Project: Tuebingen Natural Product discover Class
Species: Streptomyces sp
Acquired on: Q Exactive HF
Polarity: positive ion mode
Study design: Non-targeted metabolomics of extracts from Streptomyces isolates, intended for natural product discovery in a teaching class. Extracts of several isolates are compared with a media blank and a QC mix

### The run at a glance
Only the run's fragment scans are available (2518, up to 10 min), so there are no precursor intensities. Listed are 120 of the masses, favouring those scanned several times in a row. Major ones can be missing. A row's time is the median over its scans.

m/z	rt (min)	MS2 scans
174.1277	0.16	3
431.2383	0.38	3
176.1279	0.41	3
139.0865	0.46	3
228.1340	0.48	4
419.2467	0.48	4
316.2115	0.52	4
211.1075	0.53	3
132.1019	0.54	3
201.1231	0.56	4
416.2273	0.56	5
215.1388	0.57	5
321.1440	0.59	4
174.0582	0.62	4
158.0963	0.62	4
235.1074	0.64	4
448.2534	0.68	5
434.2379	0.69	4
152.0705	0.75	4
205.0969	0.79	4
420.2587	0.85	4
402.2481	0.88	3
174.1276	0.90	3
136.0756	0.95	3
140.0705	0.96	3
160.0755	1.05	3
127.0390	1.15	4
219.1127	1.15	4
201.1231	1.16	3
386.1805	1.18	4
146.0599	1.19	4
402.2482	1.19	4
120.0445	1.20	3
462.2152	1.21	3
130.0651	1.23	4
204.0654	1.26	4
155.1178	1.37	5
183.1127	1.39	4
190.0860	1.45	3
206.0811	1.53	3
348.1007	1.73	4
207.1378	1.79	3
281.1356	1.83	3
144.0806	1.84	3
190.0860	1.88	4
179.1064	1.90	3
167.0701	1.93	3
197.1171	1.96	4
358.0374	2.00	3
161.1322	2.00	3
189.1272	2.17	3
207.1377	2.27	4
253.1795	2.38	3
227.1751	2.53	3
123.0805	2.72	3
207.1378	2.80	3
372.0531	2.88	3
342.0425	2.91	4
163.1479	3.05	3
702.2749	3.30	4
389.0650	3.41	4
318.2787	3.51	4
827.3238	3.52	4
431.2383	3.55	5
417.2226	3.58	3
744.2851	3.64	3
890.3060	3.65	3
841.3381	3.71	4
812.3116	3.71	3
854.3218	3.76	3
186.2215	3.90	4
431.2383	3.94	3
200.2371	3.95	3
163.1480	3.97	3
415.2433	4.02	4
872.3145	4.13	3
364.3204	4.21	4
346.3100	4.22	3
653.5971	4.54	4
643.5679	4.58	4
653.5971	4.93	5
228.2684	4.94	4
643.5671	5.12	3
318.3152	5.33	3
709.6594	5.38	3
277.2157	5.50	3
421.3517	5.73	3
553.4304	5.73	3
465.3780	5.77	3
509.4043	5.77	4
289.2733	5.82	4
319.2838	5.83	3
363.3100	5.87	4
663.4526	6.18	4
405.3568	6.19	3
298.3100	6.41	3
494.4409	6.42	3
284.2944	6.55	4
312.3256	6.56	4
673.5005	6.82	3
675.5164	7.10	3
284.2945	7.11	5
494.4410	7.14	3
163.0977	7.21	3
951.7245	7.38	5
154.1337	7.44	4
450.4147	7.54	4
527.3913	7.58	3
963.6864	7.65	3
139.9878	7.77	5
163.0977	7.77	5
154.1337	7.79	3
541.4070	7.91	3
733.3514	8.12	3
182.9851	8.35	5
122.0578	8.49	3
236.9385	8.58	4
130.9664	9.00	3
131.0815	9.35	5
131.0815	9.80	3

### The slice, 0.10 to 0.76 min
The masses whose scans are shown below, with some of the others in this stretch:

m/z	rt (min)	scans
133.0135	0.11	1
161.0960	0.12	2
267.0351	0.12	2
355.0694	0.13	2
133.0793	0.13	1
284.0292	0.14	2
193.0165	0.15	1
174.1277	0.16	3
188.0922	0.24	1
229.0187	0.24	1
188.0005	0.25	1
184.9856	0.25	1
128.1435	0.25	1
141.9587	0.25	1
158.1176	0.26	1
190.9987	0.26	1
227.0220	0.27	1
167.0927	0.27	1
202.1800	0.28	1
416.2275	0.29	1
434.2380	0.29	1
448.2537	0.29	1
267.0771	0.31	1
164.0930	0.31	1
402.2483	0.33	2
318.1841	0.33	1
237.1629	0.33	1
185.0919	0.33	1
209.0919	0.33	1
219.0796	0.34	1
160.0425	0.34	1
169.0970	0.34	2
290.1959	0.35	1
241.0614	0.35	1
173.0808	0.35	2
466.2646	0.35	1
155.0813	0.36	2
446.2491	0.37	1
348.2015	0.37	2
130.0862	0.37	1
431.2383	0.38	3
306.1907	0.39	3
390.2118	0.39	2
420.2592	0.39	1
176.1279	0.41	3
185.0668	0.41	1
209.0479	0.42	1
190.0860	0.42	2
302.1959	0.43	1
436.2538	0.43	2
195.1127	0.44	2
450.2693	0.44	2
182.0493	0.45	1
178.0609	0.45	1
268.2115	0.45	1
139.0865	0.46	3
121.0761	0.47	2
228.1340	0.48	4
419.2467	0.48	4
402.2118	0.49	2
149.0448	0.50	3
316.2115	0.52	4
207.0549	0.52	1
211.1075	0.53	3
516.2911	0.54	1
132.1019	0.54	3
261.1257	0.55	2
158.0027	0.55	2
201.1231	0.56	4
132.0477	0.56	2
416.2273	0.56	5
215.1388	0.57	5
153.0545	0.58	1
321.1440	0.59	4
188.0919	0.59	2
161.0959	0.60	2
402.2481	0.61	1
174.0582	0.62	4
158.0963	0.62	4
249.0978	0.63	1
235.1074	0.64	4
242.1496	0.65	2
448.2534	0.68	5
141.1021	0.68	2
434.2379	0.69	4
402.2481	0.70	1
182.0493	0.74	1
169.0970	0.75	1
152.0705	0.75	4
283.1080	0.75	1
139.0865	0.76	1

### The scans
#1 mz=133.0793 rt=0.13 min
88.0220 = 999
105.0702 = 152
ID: Likely formula C5H12N2S ([M+H]+, ion C5H13N2S+).
Assigned peaks:
88.0220 C3H6NS+
Ranked candidates for C5H12N2S [M+H]+:
Tetramethylthiourea, CN(C)C(=S)N(C)C 0.37
N,N'-Diethylthiourea, CCNC(=S)NCC 0.21
3-ethyl-1,1-dimethylthiourea, CCNC(=S)N(C)C 0.06
other 0.36

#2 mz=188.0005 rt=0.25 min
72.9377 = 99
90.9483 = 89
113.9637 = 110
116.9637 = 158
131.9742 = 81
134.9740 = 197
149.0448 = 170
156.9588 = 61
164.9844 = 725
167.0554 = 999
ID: Likely inorganic or metal-containing ion.

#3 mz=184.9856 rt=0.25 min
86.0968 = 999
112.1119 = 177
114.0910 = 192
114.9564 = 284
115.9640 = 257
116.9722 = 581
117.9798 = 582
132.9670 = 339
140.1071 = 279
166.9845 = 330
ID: Likely inorganic or metal-containing ion.

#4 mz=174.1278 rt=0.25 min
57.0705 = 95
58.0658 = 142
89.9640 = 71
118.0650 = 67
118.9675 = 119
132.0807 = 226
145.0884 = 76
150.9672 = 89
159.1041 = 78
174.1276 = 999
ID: Tentative composition C12H16N+.

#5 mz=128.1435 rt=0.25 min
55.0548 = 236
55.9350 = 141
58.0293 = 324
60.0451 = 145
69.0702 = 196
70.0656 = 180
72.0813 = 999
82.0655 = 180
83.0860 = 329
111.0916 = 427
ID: Likely formula C8H17N ([M+H]+, ion C8H18N+).
Assigned peaks:
83.0860 C6H11+
72.0813 C4H10N+
70.0656 C4H8N+
69.0702 C5H9+
55.0548 C4H7+

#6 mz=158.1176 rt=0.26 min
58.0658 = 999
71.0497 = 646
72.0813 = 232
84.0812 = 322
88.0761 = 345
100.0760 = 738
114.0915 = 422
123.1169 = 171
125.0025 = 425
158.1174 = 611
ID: Composition C8H16NO2+; not identified further.
Assigned peaks:
158.1174 C8H16NO2+ precursor
114.0915 C6H12NO+
100.0760 C5H10NO+
88.0761 C4H10NO+
84.0812 C5H10N+
72.0813 C4H10N+
71.0497 C4H7O+
58.0658 C3H8N+

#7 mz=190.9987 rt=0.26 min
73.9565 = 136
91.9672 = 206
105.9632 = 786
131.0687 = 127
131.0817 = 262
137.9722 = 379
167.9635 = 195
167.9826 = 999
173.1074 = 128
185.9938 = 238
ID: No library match. No formula scored well.

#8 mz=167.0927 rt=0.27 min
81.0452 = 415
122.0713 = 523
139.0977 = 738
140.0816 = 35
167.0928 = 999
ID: Composition C7H11N4O+; not identified further.
Assigned peaks:
167.0928 C7H11N4O+ precursor
140.0816 C6H10N3O+
139.0977 C6H11N4+
122.0713 C6H8N3+
81.0452 C4H5N2+

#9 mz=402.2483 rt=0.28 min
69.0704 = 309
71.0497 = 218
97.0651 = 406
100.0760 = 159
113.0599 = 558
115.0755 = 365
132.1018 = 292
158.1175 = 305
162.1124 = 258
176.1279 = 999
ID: Composition C20H36NO7+; not identified further.
Assigned peaks:
176.1279 C8H18NO3+
162.1124 C7H16NO3+
158.1175 C8H16NO2+
132.1018 C6H14NO2+
115.0755 C6H11O2+
113.0599 C6H9O2+
100.0760 C5H10NO+
97.0651 C6H9O+
71.0497 C4H7O+
69.0704 C5H9+

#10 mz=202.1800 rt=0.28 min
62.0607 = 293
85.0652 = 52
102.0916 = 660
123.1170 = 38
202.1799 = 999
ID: Putatively 4-Hydroxy-1-(2-hydroxyethyl)-2,2,6,6-tetramethylpiperidine (C11H23NO2, [M+H]+): CC1(C)CC(O)CC(C)(C)N1CCO.
Assigned peaks:
202.1799 C11H24NO2+ precursor
123.1170 C9H15+
102.0916 C5H12NO+
85.0652 C5H9O+
62.0607 C2H8NO+

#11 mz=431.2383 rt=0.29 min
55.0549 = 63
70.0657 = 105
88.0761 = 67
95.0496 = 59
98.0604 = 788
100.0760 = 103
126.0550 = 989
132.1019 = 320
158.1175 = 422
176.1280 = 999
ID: Composition C20H35N2O8+; not identified further. Another ion of the same compound would help confirm this.
Assigned peaks:
176.1280 C8H18NO3+
158.1175 C8H16NO2+
132.1019 C6H14NO2+
126.0550 C6H8NO2+
100.0760 C5H10NO+
98.0604 C5H8NO+
95.0496 C6H7O+
88.0761 C4H10NO+
70.0657 C4H8N+
55.0549 C4H7+

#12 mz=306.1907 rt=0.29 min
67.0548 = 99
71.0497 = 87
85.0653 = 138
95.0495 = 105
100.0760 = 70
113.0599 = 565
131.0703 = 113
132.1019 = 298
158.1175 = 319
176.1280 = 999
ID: Composition C14H28NO6+; not identified further.
Assigned peaks:
176.1280 C8H18NO3+
158.1175 C8H16NO2+
132.1019 C6H14NO2+
131.0703 C6H11O3+
113.0599 C6H9O2+
100.0760 C5H10NO+
95.0495 C6H7O+
85.0653 C5H9O+
71.0497 C4H7O+
67.0548 C5H7+

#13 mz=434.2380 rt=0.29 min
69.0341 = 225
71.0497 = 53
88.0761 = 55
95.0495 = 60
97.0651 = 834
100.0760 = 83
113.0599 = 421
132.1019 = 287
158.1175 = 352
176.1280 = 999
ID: Composition C20H36NO9+; not identified further. Class: Organooxygen compounds.
Assigned peaks:
176.1280 C8H18NO3+
158.1175 C8H16NO2+
132.1019 C6H14NO2+
113.0599 C6H9O2+
100.0760 C5H10NO+
97.0651 C6H9O+
95.0495 C6H7O+
88.0761 C4H10NO+
71.0497 C4H7O+
69.0341 C4H5O+

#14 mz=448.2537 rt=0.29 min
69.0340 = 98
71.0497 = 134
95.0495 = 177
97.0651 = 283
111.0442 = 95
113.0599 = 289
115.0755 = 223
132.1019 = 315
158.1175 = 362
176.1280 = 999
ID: Composition C21H38NO9+; not identified further.
Assigned peaks:
176.1280 C8H18NO3+
158.1175 C8H16NO2+
132.1019 C6H14NO2+
115.0755 C6H11O2+
113.0599 C6H9O2+
111.0442 C6H7O2+
97.0651 C6H9O+
95.0495 C6H7O+
71.0497 C4H7O+
69.0340 C4H5O+

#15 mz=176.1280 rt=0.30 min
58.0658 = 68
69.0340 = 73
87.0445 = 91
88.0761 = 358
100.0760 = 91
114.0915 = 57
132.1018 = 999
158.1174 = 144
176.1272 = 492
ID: Composition C8H18NO3+; not identified further.
Assigned peaks:
176.1272 C8H18NO3+ precursor
158.1174 C8H16NO2+
132.1018 C6H14NO2+
114.0915 C6H12NO+
100.0760 C5H10NO+
88.0761 C4H10NO+
87.0445 C4H7O2+
69.0340 C4H5O+
58.0658 C3H8N+

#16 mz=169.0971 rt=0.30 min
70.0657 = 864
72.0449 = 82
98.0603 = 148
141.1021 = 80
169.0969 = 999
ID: Composition C8H13N2O2+; not identified further. Class: Carboxylic acids and derivatives. Possibly formed in the source.
Assigned peaks:
169.0969 C8H13N2O2+ precursor
141.1021 C7H13N2O+
98.0603 C5H8NO+
72.0449 C3H6NO+
70.0657 C4H8N+

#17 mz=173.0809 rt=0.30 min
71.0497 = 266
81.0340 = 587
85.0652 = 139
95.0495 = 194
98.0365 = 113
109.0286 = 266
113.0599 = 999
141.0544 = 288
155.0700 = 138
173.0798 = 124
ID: Likely formula C8H12O4 ([M+H]+, ion C8H13O4+).
Assigned peaks:
173.0798 C8H13O4+ precursor
155.0700 C8H11O3+
141.0544 C7H9O3+
113.0599 C6H9O2+
109.0286 C6H5O2+
95.0495 C6H7O+
85.0652 C5H9O+
81.0340 C5H5O+
71.0497 C4H7O+
Ranked candidates for C8H12O4 [M+H]+:
COC1C=CC(=O)C(C)(OC)O1 (in silico) 0.05
4,6-dimethoxy-6-methyl-2H-pyran-5-one, COC1=CCOC(C)(OC)C1=O 0.04
5-hydroxy-2,4-dimethoxy-5-methylcyclopent-2-en-1-one, COC1=CC(OC)C(C)(O)C1=O 0.03
other 0.88

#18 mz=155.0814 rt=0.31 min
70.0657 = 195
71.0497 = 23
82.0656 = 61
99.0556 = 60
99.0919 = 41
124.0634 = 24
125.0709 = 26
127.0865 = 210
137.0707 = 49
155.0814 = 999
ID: Composition C7H11N2O2+; not identified further.
Assigned peaks:
155.0814 C7H11N2O2+ precursor
137.0707 C7H9N2O+
127.0865 C6H11N2O+
125.0709 C6H9N2O+
124.0634 C6H8N2O+•
99.0919 C5H11N2+
99.0556 C4H7N2O+
82.0656 C5H8N+
71.0497 C4H7O+
70.0657 C4H8N+

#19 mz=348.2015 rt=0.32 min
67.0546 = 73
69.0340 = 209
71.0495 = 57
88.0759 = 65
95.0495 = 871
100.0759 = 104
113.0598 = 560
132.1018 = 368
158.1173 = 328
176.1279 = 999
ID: Composition C16H30NO7+; not identified further. Class: Organooxygen compounds.
Assigned peaks:
176.1279 C8H18NO3+
158.1173 C8H16NO2+
132.1018 C6H14NO2+
113.0598 C6H9O2+
100.0759 C5H10NO+
95.0495 C6H7O+
88.0759 C4H10NO+
71.0495 C4H7O+
69.0340 C4H5O+
67.0546 C5H7+

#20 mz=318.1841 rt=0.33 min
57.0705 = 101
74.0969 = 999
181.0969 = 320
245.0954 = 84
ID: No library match. Tentative formulas, best first: C14H28N3O3S+ 0.75. The first would be C14H27N3O3S as [M+H]+. If C14H28N3O3S+: peaks explained: 245.0954 C10H17N2O3S+, 181.0969 C9H13N2O2+, 74.0969 C4H12N+, 57.0705 C4H9+.

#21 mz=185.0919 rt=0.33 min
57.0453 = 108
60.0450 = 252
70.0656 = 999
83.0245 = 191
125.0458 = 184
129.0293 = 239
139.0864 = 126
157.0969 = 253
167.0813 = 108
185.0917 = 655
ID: Composition C8H13N2O3+; not identified further.
Assigned peaks:
185.0917 C8H13N2O3+ precursor
167.0813 C8H11N2O2+
157.0969 C7H13N2O2+
139.0864 C7H11N2O+
129.0293 C4H5N2O3+
83.0245 C3H3N2O+
70.0656 C4H8N+
60.0450 C2H6NO+
57.0453 C2H5N2+

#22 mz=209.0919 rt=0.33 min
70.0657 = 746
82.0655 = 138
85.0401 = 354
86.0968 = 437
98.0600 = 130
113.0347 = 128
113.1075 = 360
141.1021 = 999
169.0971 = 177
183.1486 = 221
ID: Tentative composition C10H13N2O3+.
Assigned peaks:
113.0347 C4H5N2O2+
98.0600 C5H8NO+
85.0401 C3H5N2O+
82.0655 C5H8N+
70.0657 C4H8N+
Ranked candidates:
1,7-diazatricyclo[7.3.0.03,7]dodecane-2,6,8-trione, O=C1C2CCC(=O)N2C(=O)C2CCCN12 as [M+H]+ 0.33
Cyclo(Pro-Glu), O=C(O)CCC1NC(=O)C2CCCN2C1=O as [M+H-H2O]+ 0.07
other 0.60

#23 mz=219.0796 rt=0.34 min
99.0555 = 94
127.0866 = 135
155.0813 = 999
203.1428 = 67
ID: Likely formula C8H14N2O3S ([M+H]+, ion C8H15N2O3S+). Class: Carboxylic acids and derivatives.
Assigned peaks:
155.0813 C7H11N2O2+
127.0866 C6H11N2O+
99.0555 C4H7N2O+
Ranked candidates for C8H14N2O3S [M+H]+:
CC1NC(=O)C(CC[S+](C)[O-])NC1=O (in silico) 0.10
other 0.90

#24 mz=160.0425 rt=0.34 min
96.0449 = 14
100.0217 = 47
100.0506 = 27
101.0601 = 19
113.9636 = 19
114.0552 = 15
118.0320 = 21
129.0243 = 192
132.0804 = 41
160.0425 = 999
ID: Formula only (level 4): ion C6H10NO2S+; adduct uncertain.
Assigned peaks:
160.0425 C6H10NO2S+ precursor
118.0320 C4H8NOS+
114.0552 C5H8NO2+
101.0601 C5H9O2+
100.0217 C4H6NS+
96.0449 C5H6NO+

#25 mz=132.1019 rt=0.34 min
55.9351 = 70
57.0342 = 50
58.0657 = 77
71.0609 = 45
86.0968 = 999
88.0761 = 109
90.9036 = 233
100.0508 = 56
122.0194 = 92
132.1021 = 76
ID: Likely formula C6H13NO2 ([M+H]+, ion C6H14NO2+).
Assigned peaks:
132.1021 C6H14NO2+ precursor
88.0761 C4H10NO+
86.0968 C5H12N+
58.0657 C3H8N+
57.0342 C3H5O+

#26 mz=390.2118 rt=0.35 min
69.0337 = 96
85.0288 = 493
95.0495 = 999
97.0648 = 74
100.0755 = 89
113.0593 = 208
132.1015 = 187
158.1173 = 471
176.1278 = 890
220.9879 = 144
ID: Composition C18H32NO8+; not identified further. Class: Organooxygen compounds.
Assigned peaks:
176.1278 C8H18NO3+
158.1173 C8H16NO2+
132.1015 C6H14NO2+
113.0593 C6H9O2+
100.0755 C5H10NO+
97.0648 C6H9O+
95.0495 C6H7O+
85.0288 C4H5O2+
69.0337 C4H5O+

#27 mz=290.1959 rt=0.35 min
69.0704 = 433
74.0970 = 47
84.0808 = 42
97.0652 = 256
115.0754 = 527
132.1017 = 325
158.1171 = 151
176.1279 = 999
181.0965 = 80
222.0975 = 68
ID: Composition C14H28NO5+; not identified further.
Assigned peaks:
176.1279 C8H18NO3+
158.1171 C8H16NO2+
132.1017 C6H14NO2+
115.0754 C6H11O2+
97.0652 C6H9O+
84.0808 C5H10N+
74.0970 C4H12N+
69.0704 C5H9+

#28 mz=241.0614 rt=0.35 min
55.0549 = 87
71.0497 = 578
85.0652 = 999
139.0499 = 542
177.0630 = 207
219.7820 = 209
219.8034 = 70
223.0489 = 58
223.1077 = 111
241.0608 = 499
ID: Appears at about the same time as scan 23, and together they fit one molecule, C8H14N2O3S, as [M+H]+ there and [M+Na]+ here. That would make the ion C8H14N2NaO3S+.
Assigned peaks:
241.0608 C8H14N2NaO3S+ precursor
177.0630 C7H10N2NaO2+
139.0499 C6H7N2O2+
85.0652 C5H9O+
71.0497 C4H7O+
55.0549 C4H7+

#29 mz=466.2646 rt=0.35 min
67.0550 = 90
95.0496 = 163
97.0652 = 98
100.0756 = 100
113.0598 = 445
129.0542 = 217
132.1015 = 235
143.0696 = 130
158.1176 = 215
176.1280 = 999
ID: Tentative composition C21H40NO10+. Another ion of the same compound would help confirm this.
Assigned peaks:
176.1280 C8H18NO3+
158.1176 C8H16NO2+
143.0696 C7H11O3+
132.1015 C6H14NO2+
129.0542 C6H9O3+
113.0598 C6H9O2+
100.0756 C5H10NO+
97.0652 C6H9O+
95.0496 C6H7O+
67.0550 C5H7+

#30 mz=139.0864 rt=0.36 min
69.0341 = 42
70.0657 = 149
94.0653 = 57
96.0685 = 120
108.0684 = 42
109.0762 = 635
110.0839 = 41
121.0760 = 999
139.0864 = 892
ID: Composition C7H11N2O+; not identified further.
Assigned peaks:
139.0864 C7H11N2O+ precursor
121.0760 C7H9N2+
109.0762 C6H9N2+
94.0653 C6H8N+
70.0657 C4H8N+
69.0341 C4H5O+

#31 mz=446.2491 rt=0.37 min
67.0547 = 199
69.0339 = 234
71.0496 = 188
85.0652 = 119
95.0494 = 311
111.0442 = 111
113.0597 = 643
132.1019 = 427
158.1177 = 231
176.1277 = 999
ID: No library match. No formula scored well. Fragments with one fitting formula: 158.1177 C8H16NO2+, 132.1019 C6H14NO2+, 113.0597 C6H9O2+, 111.0442 C6H7O2+, 95.0494 C6H7O+, 85.0652 C5H9O+, 71.0496 C4H7O+, 69.0339 C4H5O+, 67.0547 C5H7+.

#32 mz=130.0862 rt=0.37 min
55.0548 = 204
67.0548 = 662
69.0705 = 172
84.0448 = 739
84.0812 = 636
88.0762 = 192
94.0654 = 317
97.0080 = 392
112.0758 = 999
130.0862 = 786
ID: Composition C6H12NO2+; not identified further.
Assigned peaks:
130.0862 C6H12NO2+ precursor
112.0758 C6H10NO+
94.0654 C6H8N+
88.0762 C4H10NO+
84.0812 C5H10N+
84.0448 C4H6NO+
69.0705 C5H9+
67.0548 C5H7+
55.0548 C4H7+

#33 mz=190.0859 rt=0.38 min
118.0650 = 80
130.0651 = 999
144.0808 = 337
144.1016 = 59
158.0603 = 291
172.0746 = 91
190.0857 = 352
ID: Likely formula C11H11NO2 ([M+H]+, ion C11H12NO2+). Class: Indoles and derivatives.
Assigned peaks:
190.0857 C11H12NO2+ precursor
158.0603 C10H8NO+
144.0808 C10H10N+
130.0651 C9H8N+
118.0650 C8H8N+
Ranked candidates for C11H11NO2 [M+H]+:
2-hydroxy-3-(1H-indol-3-yl)propanal, O=CC(O)Cc1c[nH]c2ccccc12 0.25
2-hydroxy-3-(1H-indol-2-yl)propanal, O=CC(O)Cc1cc2ccccc2[nH]1 0.05
other 0.70

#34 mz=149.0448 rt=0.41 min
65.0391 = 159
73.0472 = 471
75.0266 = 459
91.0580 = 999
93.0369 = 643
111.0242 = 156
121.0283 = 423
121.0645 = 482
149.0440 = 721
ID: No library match. No formula scored well.

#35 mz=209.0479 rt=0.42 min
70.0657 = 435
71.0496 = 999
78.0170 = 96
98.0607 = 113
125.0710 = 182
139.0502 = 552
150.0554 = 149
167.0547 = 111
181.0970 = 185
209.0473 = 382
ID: Likely inorganic or metal-containing ion. This scan alone may not settle the call.

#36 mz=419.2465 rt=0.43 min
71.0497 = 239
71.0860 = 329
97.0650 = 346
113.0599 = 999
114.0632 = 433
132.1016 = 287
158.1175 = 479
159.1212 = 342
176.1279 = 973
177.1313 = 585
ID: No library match. No formula scored well. Fragments with one fitting formula: 158.1175 C8H16NO2+, 113.0599 C6H9O2+, 97.0650 C6H9O+, 71.0860 C5H11+, 71.0497 C4H7O+.

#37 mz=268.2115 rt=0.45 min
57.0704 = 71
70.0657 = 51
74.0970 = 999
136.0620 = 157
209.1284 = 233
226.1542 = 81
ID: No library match. No formula scored well. Fragments with one fitting formula: 74.0970 C4H12N+.

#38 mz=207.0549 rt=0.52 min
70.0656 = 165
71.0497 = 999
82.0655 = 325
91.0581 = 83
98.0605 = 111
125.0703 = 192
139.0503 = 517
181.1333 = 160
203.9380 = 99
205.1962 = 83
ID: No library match. No formula scored well. Fragments with one fitting formula: 98.0605 C5H8NO+, 82.0655 C5H8N+, 71.0497 C4H7O+, 70.0656 C4H8N+.

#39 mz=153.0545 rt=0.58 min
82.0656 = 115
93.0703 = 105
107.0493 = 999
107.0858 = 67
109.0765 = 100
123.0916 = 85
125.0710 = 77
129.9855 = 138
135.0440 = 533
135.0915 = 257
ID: Tentative composition C8H9O3+. Possibly formed in the source.
Assigned peaks:
135.0440 C8H7O2+
107.0493 C7H7O+

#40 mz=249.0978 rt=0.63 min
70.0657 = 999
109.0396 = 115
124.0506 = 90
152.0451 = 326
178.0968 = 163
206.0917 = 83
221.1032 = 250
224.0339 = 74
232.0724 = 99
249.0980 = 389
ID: Composition C11H13N4O3+; not identified further. Class: Carboxylic acids and derivatives.
Assigned peaks:
249.0980 C11H13N4O3+ precursor
232.0724 C11H10N3O3+
221.1032 C10H13N4O2+
206.0917 C10H12N3O2+
178.0968 C9H12N3O+
152.0451 C6H6N3O2+
124.0506 C5H6N3O+
109.0396 C5H5N2O+
70.0657 C4H8N+

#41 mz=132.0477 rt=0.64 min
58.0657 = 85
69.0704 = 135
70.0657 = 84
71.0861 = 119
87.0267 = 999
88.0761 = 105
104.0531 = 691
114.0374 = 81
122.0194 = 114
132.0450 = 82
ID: Likely formula C5H9NOS ([M+H]+, ion C5H10NOS+).
Assigned peaks:
114.0374 C5H8NS+
104.0531 C4H10NS+
88.0761 C4H10NO+
87.0267 C4H7S+
70.0657 C4H8N+
69.0704 C5H9+
58.0657 C3H8N+
Ranked candidates for C5H9NOS [M+H]+:
3-aminothian-2-one, NC1CCCSC1=O 0.09
3-amino-4-methylthiolan-2-one, CC1CSC(=O)C1N 0.07
other 0.84

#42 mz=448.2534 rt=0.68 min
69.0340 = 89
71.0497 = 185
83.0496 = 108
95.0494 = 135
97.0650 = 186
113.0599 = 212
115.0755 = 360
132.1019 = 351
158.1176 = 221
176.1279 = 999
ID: Composition C21H38NO9+; not identified further.
Assigned peaks:
176.1279 C8H18NO3+
158.1176 C8H16NO2+
132.1019 C6H14NO2+
115.0755 C6H11O2+
113.0599 C6H9O2+
97.0650 C6H9O+
95.0494 C6H7O+
83.0496 C5H7O+
71.0497 C4H7O+
69.0340 C4H5O+

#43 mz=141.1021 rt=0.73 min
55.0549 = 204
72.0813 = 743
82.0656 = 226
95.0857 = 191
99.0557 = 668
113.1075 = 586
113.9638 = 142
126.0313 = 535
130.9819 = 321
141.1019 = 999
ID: Likely formula C7H12N2O ([M+H]+, ion C7H13N2O+).
Assigned peaks:
141.1019 C7H13N2O+ precursor
113.1075 C6H13N2+
99.0557 C4H7N2O+
82.0656 C5H8N+
72.0813 C4H10N+
55.0549 C4H7+
Ranked candidates for C7H12N2O [M+H]+:
2-methyl-4-propan-2-yl-1,4-dihydroimidazol-5-one, CC1=NC(C(C)C)C(=O)N1 0.15
2-propan-2-yl-2,4-dihydro-1H-pyrazin-3-one, CC(C)C1NC=CNC1=O 0.07
other 0.78

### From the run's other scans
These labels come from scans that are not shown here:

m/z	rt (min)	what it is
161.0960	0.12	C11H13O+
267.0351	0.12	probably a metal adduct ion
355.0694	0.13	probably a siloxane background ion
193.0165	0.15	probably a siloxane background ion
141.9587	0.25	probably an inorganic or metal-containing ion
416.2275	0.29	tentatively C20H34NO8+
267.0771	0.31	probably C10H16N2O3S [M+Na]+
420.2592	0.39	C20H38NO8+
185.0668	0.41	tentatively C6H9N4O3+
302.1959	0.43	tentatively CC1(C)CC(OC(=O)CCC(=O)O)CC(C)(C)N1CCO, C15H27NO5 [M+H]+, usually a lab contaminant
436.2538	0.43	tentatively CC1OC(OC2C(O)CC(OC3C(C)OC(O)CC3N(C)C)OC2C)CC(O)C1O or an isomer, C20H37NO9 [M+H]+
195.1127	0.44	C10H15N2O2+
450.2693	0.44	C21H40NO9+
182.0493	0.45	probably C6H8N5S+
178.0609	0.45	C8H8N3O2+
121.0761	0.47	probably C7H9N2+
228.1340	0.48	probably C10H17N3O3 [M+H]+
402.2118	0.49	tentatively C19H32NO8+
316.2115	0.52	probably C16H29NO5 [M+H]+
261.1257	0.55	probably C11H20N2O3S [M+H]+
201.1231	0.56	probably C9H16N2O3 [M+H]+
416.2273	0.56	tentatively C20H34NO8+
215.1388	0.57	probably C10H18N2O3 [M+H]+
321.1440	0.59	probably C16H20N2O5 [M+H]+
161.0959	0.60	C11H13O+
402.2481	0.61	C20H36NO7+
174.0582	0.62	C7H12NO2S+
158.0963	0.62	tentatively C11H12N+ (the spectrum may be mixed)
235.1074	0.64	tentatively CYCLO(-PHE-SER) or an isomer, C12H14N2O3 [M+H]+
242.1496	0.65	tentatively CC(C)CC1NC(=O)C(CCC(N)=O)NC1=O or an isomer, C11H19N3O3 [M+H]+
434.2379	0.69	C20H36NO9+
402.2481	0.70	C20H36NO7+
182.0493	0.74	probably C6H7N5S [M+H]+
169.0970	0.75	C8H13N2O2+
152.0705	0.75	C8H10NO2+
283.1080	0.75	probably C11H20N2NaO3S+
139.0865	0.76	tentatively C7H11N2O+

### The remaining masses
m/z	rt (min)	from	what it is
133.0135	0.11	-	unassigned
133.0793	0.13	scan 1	probably C5H12N2S [M+H]+
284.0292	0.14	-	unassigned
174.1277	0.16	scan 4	tentatively C12H16N+
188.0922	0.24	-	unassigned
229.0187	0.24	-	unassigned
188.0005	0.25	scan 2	probably an inorganic or metal-containing ion
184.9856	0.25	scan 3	probably an inorganic or metal-containing ion
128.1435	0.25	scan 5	probably C8H17N [M+H]+
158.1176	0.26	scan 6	C8H16NO2+
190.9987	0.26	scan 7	unassigned
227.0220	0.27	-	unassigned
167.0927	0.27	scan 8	C7H11N4O+
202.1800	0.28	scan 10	putatively 4-Hydroxy-1-(2-hydroxyethyl)-2,2,6,6-tetramethylpiperidine, C11H23NO2 [M+H]+, usually a lab contaminant
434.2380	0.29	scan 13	C20H36NO9+
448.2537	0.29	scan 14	C21H38NO9+
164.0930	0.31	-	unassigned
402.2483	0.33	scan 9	C20H36NO7+
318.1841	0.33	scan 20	unassigned
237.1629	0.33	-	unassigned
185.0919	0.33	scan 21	C8H13N2O3+
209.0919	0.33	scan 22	tentatively C10H13N2O3+
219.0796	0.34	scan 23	probably C8H14N2O3S [M+H]+
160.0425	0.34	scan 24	C6H10NO2S+
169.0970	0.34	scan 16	C8H13N2O2+
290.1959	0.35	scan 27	C14H28NO5+
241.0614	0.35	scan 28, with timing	probably [M+Na]+ of the molecule that gives 219.0796 (C8H14N2O3S)
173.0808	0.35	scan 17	probably C8H12O4 [M+H]+
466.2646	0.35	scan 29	tentatively C21H40NO10+
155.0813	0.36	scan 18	C7H11N2O2+
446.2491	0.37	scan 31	unassigned
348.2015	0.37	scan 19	C16H30NO7+
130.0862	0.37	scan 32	C6H12NO2+
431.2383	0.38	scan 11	probably C20H35N2O8+
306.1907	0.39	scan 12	C14H28NO6+
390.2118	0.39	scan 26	C18H32NO8+
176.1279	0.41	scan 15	C8H18NO3+
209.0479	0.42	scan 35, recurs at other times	probably an inorganic or metal-containing ion (perhaps background, or a peak's tail)
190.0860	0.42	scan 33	probably C11H11NO2 [M+H]+
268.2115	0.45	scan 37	unassigned
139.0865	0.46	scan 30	C7H11N2O+
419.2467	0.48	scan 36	unassigned
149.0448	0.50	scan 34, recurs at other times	unassigned (perhaps background, or a peak's tail)
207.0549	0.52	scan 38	unassigned
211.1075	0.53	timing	probably [M+H-NH3]+ of the molecule that gives 228.1340 (C10H17N3O3)
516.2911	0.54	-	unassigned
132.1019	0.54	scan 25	probably C6H13NO2 [M+H]+
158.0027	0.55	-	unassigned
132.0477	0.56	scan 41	probably C5H9NOS [M+H]+
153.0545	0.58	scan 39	tentatively C8H9O3+
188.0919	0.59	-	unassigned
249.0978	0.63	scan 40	C11H13N4O3+
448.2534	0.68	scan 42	C21H38NO9+
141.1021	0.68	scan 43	probably C7H12N2O [M+H]+

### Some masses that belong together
- At 0.34 min, 2 masses probably come from one molecule, C8H14N2O3S: 219.0796 [M+H]+ and 241.0614 [M+Na]+.
- At 0.48 min, 2 masses probably come from one molecule, C10H17N3O3: 228.1340 [M+H]+ and 211.1075 [M+H-NH3]+.